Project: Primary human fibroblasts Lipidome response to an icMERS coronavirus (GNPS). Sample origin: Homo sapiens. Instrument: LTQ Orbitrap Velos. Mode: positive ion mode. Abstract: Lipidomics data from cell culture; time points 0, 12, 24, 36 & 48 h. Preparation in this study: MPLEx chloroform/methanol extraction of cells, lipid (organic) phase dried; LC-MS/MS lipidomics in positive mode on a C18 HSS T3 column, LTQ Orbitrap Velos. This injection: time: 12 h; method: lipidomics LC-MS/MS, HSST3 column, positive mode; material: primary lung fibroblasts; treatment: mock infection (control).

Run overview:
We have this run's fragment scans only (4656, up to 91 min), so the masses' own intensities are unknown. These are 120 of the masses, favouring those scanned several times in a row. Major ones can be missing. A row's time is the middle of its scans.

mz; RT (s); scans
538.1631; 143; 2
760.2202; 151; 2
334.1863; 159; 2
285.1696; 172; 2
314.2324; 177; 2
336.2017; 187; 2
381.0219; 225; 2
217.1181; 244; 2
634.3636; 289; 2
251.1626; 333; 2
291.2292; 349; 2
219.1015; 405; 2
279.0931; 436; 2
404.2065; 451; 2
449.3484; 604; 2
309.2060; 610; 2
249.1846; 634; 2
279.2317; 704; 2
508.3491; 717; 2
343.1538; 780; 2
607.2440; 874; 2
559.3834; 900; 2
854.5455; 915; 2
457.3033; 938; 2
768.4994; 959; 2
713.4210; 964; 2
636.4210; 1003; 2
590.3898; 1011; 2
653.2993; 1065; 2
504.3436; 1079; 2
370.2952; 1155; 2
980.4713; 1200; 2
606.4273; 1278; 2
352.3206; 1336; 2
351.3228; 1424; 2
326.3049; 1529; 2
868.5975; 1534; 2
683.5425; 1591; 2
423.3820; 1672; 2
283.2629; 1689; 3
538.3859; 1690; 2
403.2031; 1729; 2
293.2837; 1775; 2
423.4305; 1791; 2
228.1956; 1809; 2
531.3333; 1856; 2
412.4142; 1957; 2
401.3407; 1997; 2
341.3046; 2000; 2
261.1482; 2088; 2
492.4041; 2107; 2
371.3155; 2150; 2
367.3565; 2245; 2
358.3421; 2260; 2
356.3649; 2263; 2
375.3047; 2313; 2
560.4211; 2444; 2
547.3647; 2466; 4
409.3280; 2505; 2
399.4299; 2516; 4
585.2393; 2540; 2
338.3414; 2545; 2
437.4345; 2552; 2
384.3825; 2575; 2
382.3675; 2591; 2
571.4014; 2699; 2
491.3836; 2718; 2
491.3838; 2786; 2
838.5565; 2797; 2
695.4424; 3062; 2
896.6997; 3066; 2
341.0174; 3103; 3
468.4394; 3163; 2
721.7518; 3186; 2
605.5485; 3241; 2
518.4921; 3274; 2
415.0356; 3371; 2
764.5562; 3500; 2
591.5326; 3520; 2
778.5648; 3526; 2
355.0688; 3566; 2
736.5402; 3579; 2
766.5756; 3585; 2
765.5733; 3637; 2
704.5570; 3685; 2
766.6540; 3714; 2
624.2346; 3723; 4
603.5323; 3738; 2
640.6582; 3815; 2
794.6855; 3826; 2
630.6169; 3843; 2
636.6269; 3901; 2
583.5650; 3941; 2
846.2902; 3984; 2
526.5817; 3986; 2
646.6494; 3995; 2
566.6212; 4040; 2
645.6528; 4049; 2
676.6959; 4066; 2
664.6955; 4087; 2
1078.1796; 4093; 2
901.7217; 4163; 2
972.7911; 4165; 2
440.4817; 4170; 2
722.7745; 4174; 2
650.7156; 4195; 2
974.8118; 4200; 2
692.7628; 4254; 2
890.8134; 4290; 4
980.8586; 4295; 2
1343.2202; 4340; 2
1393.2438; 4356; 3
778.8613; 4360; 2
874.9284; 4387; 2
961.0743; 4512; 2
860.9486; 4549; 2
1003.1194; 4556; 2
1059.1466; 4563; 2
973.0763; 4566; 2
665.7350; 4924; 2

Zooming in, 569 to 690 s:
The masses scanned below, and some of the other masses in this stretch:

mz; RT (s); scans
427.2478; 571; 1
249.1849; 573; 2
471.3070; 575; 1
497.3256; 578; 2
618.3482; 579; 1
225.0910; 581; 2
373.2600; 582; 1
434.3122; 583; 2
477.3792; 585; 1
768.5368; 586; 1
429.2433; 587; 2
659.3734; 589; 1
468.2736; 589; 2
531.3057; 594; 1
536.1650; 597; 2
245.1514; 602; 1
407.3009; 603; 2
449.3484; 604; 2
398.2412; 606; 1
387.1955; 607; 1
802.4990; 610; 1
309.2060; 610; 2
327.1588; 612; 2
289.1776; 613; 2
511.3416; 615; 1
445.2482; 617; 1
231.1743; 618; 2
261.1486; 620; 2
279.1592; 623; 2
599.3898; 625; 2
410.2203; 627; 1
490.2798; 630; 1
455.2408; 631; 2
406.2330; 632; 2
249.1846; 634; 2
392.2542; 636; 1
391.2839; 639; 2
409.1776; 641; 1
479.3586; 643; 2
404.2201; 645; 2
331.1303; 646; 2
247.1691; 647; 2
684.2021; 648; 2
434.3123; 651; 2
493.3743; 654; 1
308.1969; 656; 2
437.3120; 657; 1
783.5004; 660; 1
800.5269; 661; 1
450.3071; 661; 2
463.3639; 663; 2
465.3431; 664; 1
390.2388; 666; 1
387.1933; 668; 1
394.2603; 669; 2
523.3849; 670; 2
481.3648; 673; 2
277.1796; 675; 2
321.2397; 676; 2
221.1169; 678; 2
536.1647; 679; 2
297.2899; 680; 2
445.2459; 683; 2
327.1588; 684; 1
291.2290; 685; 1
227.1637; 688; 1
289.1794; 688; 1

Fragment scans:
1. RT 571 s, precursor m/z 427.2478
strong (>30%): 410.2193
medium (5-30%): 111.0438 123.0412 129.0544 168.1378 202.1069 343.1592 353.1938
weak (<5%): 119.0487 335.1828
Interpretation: Precursor loses NH3 to 410.2193. No formula scored well. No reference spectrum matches.

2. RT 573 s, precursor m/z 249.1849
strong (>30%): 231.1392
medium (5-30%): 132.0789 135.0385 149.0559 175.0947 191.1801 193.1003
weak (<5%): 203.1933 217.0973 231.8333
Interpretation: Ion formula probably C16H25O2+. A better scan would help confirm this. Much of the strong signal is not assigned to this ion.

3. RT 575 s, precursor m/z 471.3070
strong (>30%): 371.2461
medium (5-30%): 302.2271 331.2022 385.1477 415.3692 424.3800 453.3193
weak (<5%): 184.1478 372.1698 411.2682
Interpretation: Ion formula probably C24H43N2O7+. A better scan would help confirm this.

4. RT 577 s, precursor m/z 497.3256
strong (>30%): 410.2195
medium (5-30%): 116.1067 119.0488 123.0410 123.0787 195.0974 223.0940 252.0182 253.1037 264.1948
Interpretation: No formula scored well. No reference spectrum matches.

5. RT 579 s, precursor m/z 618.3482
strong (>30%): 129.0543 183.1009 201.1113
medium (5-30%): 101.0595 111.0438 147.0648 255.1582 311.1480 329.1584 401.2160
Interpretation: Likely (AA-BD)3 cyclic, O=C1CCCCC(=O)OCCCCOC(=O)CCCCC(=O)OCCCCOC(=O)CCCCC(=O)OCCCCO1 (C30H48O12, [M+NH4]+).
Candidates for C30H48O12 [M+NH4]+, with the chance of each:
- 82% (AA-BD)3 cyclic, O=C1CCCCC(=O)OCCCCOC(=O)CCCCC(=O)OCCCCOC(=O)CCCCC(=O)OCCCCO1
- 18% not listed
Peaks:
- 101.0595 = C5H9O2+
- 111.0438 = C6H7O2+
- 129.0543 = C6H9O3+
- 147.0648 = C6H11O4+
- 183.1009 = C10H15O3+
- 201.1113 = C10H17O4+
- 255.1582 = C14H23O4+
- 311.1480 = C16H23O6+
- 329.1584 = C16H25O7+
- 401.2160 = C20H33O8+

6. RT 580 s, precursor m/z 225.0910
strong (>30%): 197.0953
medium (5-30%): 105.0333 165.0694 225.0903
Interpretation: [M+H-H2O]+ of C15H14O3; a weak lead is methyl 2-hydroxy-2,2-diphenylacetate, COC(=O)C(O)(c1ccccc1)c1ccccc1 or something close to it.
Candidates for C15H14O3 [M+H-H2O]+, with the chance of each:
- 40% methyl 2-hydroxy-2,2-diphenylacetate, COC(=O)C(O)(c1ccccc1)c1ccccc1
- 60% not listed
Peaks:
- 105.0333 = C7H5O+ loss of C8H8O
- 165.0694 = C13H9+ loss of C2H4O2
- 197.0953 = C14H13O+ loss of CO
- 225.0903 = C15H13O2+ (precursor)

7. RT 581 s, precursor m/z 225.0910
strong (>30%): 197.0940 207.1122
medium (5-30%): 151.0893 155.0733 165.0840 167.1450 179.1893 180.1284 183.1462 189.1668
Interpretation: Ion formula C15H13O2+; adduct and structure open. A better scan would help confirm this. Much of the strong signal is not assigned to this ion.

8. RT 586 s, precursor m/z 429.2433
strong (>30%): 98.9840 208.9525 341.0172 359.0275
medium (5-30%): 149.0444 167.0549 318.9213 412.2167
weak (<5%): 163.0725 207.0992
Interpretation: Reads as siloxane background ion.

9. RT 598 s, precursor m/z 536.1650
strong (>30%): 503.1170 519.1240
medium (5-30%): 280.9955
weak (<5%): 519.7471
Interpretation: Reads as siloxane background ion. A better scan would help confirm this.

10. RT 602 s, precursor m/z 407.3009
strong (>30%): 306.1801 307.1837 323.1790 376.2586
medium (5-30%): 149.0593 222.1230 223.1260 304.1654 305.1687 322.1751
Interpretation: Precursor loses CH5N to 376.2586. No formula scored well. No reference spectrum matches.

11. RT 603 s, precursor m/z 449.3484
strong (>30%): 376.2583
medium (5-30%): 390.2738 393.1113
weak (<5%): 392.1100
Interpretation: Precursor loses C3H9N to 390.2738. Candidate ion formulas, none certain: C25H45N4O3+ 0.40. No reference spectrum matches.

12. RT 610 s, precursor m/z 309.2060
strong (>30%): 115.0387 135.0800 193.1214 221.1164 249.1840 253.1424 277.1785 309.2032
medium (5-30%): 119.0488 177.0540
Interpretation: Ion C18H29O4+, likely [M+H]+ of C18H28O4; structure open.
Peaks:
- 115.0387 = C5H7O3+ loss of C13H22O
- 119.0488 = C8H7O+ loss of C10H22O3
- 135.0800 = C9H11O+ loss of C9H18O3
- 193.1214 = C12H17O2+ loss of C6H12O2
- 221.1164 = C13H17O3+ loss of C5H12O
- 249.1840 = C16H25O2+ loss of C2H4O2
- 253.1424 = C14H21O4+ loss of C4H8
- 277.1785 = C17H25O3+ loss of CH4O
- 309.2032 = C18H29O4+ (precursor)

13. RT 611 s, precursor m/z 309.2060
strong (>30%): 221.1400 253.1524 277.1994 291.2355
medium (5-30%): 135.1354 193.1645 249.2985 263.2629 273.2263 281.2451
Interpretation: Ion formula C18H29O4+; adduct and structure open. A better scan would help confirm this. Much of the strong signal is not assigned to this ion.

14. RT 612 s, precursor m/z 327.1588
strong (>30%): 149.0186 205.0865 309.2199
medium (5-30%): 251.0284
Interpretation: Ion formula probably C20H23O4+.

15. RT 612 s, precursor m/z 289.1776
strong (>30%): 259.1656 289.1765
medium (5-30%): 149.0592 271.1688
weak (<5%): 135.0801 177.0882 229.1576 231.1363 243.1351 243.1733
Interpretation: Ion formula probably C18H25O3+. The call may need more than this one scan.

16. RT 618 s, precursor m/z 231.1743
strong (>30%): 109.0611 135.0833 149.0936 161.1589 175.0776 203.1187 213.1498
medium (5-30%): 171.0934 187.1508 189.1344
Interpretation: Ion formula C16H23O+; adduct and structure open. A better scan would help confirm this. Much of the strong signal is not assigned to this ion.

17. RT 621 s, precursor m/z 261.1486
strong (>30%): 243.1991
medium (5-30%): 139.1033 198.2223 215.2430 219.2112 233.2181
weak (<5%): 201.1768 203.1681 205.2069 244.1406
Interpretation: Ion formula C16H21O3+; adduct and structure open. A better scan would help confirm this. Much of the strong signal is not assigned to this ion.

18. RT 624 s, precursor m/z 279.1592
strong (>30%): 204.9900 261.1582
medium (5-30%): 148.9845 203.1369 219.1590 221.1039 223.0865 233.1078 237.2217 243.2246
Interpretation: Ion formula C16H23O4+; adduct and structure open. A better scan would help confirm this. Much of the strong signal is not assigned to this ion.

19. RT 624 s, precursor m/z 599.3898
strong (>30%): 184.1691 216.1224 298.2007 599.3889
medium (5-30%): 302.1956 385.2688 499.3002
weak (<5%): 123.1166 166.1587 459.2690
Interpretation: By mass alone: 166.1587 C11H20N+, 123.1166 C9H15+. No formula scored well. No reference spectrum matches.

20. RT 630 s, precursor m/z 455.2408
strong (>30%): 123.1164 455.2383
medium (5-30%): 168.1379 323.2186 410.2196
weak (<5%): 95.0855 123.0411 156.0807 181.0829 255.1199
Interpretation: Precursor loses CH3NO to 410.2196. By mass alone: 156.0807 C11H10N+, 123.1164 C9H15+, 95.0855 C7H11+. No formula scored well. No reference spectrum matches.

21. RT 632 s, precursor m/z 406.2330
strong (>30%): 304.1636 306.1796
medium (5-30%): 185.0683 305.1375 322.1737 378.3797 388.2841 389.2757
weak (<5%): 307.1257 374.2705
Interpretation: Ion formula probably C21H32N3O5+.
Peaks:
- 304.1636 = C16H22N3O3+ loss of C5H10O2
- 305.1375 = C17H21O5+ loss of C4H11N3
- 306.1796 = C16H24N3O3+ loss of C5H8O2
- 307.1257 = C15H19N2O5+ loss of C6H13N
- 322.1737 = C16H24N3O4+ loss of C5H8O

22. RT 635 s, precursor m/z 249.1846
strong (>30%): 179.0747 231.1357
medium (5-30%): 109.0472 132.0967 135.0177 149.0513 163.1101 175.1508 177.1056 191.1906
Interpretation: Ion formula C16H25O2+; adduct and structure open. A better scan would help confirm this. Much of the strong signal is not assigned to this ion.

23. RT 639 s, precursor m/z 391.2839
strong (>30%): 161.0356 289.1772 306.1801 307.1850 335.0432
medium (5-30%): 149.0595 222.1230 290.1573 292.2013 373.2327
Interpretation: Ion formula probably C24H39O4+. A better scan would help confirm this.

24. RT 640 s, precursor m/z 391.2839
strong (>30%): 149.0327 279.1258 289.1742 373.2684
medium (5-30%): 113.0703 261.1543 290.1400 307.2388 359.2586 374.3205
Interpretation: Ion formula probably C24H39O4+. Much of the strong signal is not assigned to this ion.

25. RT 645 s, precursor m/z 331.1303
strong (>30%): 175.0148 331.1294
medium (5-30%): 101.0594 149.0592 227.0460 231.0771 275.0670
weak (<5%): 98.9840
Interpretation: Ion formula probably C15H24O6P+.
Candidates for C15H23O6P [M+H]+, with the chance of each:
- 15% CCCCOP(=O)(OCC1(CO)COC1)Oc1ccccc1 (in silico)
- 85% not listed
Peaks:
- 101.0594 = C5H9O2+
- 149.0592 = C9H9O2+ loss of C6H15O4P
- 175.0148 = C6H8O4P+ loss of C9H16O2
- 227.0460 = C10H12O4P+ loss of C5H12O2
- 231.0771 = C10H16O4P+ loss of C5H8O2
- 275.0670 = C11H16O6P+ loss of C4H8
- 331.1294 = C15H24O6P+ (precursor)

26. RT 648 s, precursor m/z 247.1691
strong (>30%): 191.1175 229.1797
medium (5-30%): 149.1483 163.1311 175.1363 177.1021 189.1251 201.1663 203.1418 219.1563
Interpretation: Ion formula C16H23O2+; adduct and structure open. A better scan would help confirm this. Much of the strong signal is not assigned to this ion.

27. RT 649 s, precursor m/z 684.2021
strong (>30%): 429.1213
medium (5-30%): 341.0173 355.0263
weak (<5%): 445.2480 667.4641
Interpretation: Reads as siloxane background ion. A better scan would help confirm this.

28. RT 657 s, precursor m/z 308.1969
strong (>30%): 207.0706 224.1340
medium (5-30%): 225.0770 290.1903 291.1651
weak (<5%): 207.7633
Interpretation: Ion formula C16H26N3O3+; adduct and structure open. A better scan would help confirm this. Much of the strong signal is not assigned to this ion.

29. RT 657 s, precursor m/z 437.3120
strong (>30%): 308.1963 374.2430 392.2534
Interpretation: Ion formula probably C23H41N4O4+.
Peaks:
- 308.1963 = C16H26N3O3+ loss of C7H15NO
- 374.2430 = C21H32N3O3+
- 392.2534 = C21H34N3O4+ loss of C2H7N

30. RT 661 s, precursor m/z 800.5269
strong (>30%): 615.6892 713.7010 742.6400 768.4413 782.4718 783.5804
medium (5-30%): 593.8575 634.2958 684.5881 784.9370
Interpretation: Ion formula probably C42H70N7O8+. This ion alone may not settle the call. Much of the strong signal is not assigned to this ion.

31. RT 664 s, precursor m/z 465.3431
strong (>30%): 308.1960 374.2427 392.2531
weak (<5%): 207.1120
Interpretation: Candidate ion formulas, none certain: C25H45N4O4+ 0.12. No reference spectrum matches.

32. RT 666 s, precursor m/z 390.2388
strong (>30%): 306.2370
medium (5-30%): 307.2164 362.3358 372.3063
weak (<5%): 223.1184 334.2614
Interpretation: Ion formula probably C21H32N3O4+. A better scan would help confirm this. Much of the strong signal is not assigned to this ion.

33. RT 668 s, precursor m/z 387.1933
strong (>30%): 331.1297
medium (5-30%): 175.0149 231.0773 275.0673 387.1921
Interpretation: Precursor loses C4H8 to 331.1297. Candidate ion formulas, none certain: C19H32O6P+ 0.12. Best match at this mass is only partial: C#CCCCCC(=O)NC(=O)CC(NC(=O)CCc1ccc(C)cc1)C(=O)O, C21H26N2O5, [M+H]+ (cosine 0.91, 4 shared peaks).

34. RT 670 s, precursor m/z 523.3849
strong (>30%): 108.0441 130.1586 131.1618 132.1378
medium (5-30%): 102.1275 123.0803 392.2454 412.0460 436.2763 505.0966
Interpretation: By mass alone: 132.1378 C7H18NO+, 130.1586 C8H20N+, 102.1275 C6H16N+. No formula scored well. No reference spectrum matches.

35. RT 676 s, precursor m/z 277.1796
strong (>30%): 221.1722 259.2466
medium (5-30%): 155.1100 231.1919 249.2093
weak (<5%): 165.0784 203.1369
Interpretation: Ion formula C17H25O3+; adduct and structure open. A better scan would help confirm this. Much of the strong signal is not assigned to this ion.

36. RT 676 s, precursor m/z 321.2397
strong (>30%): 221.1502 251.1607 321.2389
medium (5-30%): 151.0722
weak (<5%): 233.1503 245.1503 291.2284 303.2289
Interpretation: Ion formula probably C18H34NaO3+. The call may need more than this one scan.
Peaks:
- 151.0722 = C7H12NaO2+ loss of C11H22O
- 221.1502 = C12H22NaO2+ loss of C6H12O
- 233.1503 = C13H22NaO2+ loss of C5H12O
- 251.1607 = C13H24NaO3+ loss of C5H10
- 303.2289 = C18H32NaO2+ loss of H2O
- 321.2389 = C18H34NaO3+ (precursor)

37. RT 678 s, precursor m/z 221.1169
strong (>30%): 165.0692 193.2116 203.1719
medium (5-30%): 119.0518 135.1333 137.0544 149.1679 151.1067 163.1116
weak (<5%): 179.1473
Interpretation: Ion formula probably C13H17O3+. Much of the strong signal is not assigned to this ion.

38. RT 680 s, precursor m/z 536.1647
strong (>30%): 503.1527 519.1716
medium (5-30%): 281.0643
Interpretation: Reads as siloxane background ion. A better scan would help confirm this.

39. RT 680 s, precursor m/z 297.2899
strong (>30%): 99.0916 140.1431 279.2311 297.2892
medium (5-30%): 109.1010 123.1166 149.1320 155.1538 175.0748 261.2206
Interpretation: Ion C18H37N2O+, likely [M+H]+ of C18H36N2O; structure open.
Candidates for C18H36N2O [M+H]+, with the chance of each:
- 16% N-(2,2,6,6-tetramethylpiperidin-4-yl)nonanamide, CCCCCCCCC(=O)NC1CC(C)(C)NC(C)(C)C1
- 14% CC1(C)CC(OC2CC(C)(C)NC(C)(C)C2)CC(C)(C)N1
- 10% CC1(C)CCCC(C)(C)N1N1C(C)(C)CC(O)CC1(C)C
- 60% not listed
Peaks:
- 99.0916 = C5H11N2+ loss of C13H26O
- 109.1010 = C8H13+ loss of C10H24N2O
- 123.1166 = C9H15+ loss of C9H22N2O
- 140.1431 = C9H18N+ loss of C9H19NO
- 149.1320 = C11H17+
- 155.1538 = C9H19N2+ loss of C9H18O
- 297.2892 = C18H37N2O+ (precursor)

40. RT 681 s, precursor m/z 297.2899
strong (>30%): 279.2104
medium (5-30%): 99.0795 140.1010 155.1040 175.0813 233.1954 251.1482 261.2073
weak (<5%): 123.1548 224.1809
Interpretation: Ion formula C18H37N2O+; adduct and structure open. A better scan would help confirm this. Much of the strong signal is not assigned to this ion.

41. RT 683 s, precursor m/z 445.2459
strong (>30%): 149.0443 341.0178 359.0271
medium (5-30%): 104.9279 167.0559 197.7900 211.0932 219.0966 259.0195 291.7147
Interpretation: Reads as siloxane background ion.

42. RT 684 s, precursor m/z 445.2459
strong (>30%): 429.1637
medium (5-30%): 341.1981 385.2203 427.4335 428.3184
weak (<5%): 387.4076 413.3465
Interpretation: Reads as siloxane background ion. A better scan would help confirm this.

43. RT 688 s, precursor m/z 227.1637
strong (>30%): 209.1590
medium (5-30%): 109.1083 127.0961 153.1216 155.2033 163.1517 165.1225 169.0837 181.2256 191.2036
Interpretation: Ion formula C13H23O3+; adduct and structure open. A better scan would help confirm this. Much of the strong signal is not assigned to this ion.

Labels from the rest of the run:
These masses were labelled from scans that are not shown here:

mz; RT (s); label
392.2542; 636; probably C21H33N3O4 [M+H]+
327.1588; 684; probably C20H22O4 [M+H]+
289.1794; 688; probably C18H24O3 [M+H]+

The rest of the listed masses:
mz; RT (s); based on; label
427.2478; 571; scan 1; not assigned
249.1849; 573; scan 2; tentatively C16H25O2+ (the spectrum may be mixed)
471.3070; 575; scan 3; tentatively C24H43N2O7+
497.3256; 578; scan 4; not assigned
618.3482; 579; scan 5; likely (AA-BD)3 cyclic, C30H48O12 [M+NH4]+, usually a lab contaminant
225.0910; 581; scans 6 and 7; tentatively methyl 2-hydroxy-2,2-diphenylacetate or an isomer, C15H14O3 [M+H-H2O]+
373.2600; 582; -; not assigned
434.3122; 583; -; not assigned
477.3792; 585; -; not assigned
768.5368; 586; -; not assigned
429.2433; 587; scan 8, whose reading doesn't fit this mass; not assigned
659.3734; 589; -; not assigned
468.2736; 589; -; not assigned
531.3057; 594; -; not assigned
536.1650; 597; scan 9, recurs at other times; probably a siloxane background ion (perhaps background, or a peak's tail)
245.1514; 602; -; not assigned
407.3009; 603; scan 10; not assigned
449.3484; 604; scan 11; not assigned
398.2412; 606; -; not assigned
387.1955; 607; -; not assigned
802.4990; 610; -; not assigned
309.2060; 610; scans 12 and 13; probably C18H28O4 [M+H]+
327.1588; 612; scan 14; tentatively C20H23O4+
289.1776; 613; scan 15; tentatively C18H25O3+
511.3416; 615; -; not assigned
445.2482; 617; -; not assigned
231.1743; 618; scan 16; probably C16H23O+ (the spectrum may be mixed)
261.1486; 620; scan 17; probably C16H21O3+ (the spectrum may be mixed)
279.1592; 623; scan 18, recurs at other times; probably C16H23O4+ (the spectrum may be mixed) (perhaps background, or a peak's tail)
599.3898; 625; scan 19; not assigned
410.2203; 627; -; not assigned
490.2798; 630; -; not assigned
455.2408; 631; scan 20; not assigned
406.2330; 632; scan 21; tentatively C21H32N3O5+
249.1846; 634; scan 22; probably C16H25O2+ (the spectrum may be mixed)
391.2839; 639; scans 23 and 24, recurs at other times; tentatively C24H39O4+ (perhaps background, or a peak's tail)
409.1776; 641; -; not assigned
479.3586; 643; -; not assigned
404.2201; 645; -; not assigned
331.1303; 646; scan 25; tentatively C15H24O6P+
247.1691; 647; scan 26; probably C16H23O2+ (the spectrum may be mixed)
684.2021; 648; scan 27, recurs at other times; probably a siloxane background ion (perhaps background, or a peak's tail)
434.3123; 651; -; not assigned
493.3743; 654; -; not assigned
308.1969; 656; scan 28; probably C16H26N3O3+ (the spectrum may be mixed)
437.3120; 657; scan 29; tentatively C23H41N4O4+
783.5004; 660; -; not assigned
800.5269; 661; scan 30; tentatively C42H70N7O8+ (the spectrum may be mixed)
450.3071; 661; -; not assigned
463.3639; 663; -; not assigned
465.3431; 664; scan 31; not assigned
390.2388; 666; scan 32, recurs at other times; tentatively C21H32N3O4+ (the spectrum may be mixed) (perhaps background, or a peak's tail)
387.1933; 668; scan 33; not assigned
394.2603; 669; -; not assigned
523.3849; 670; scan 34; not assigned
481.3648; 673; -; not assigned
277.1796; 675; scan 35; probably C17H25O3+ (the spectrum may be mixed)
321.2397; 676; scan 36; tentatively C18H34NaO3+
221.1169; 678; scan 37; tentatively C13H17O3+ (the spectrum may be mixed)
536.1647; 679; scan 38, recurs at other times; probably a siloxane background ion (perhaps background, or a peak's tail)
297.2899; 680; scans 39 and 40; probably C18H36N2O [M+H]+
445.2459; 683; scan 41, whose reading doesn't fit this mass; not assigned
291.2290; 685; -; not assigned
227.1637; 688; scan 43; probably C13H23O3+ (the spectrum may be mixed)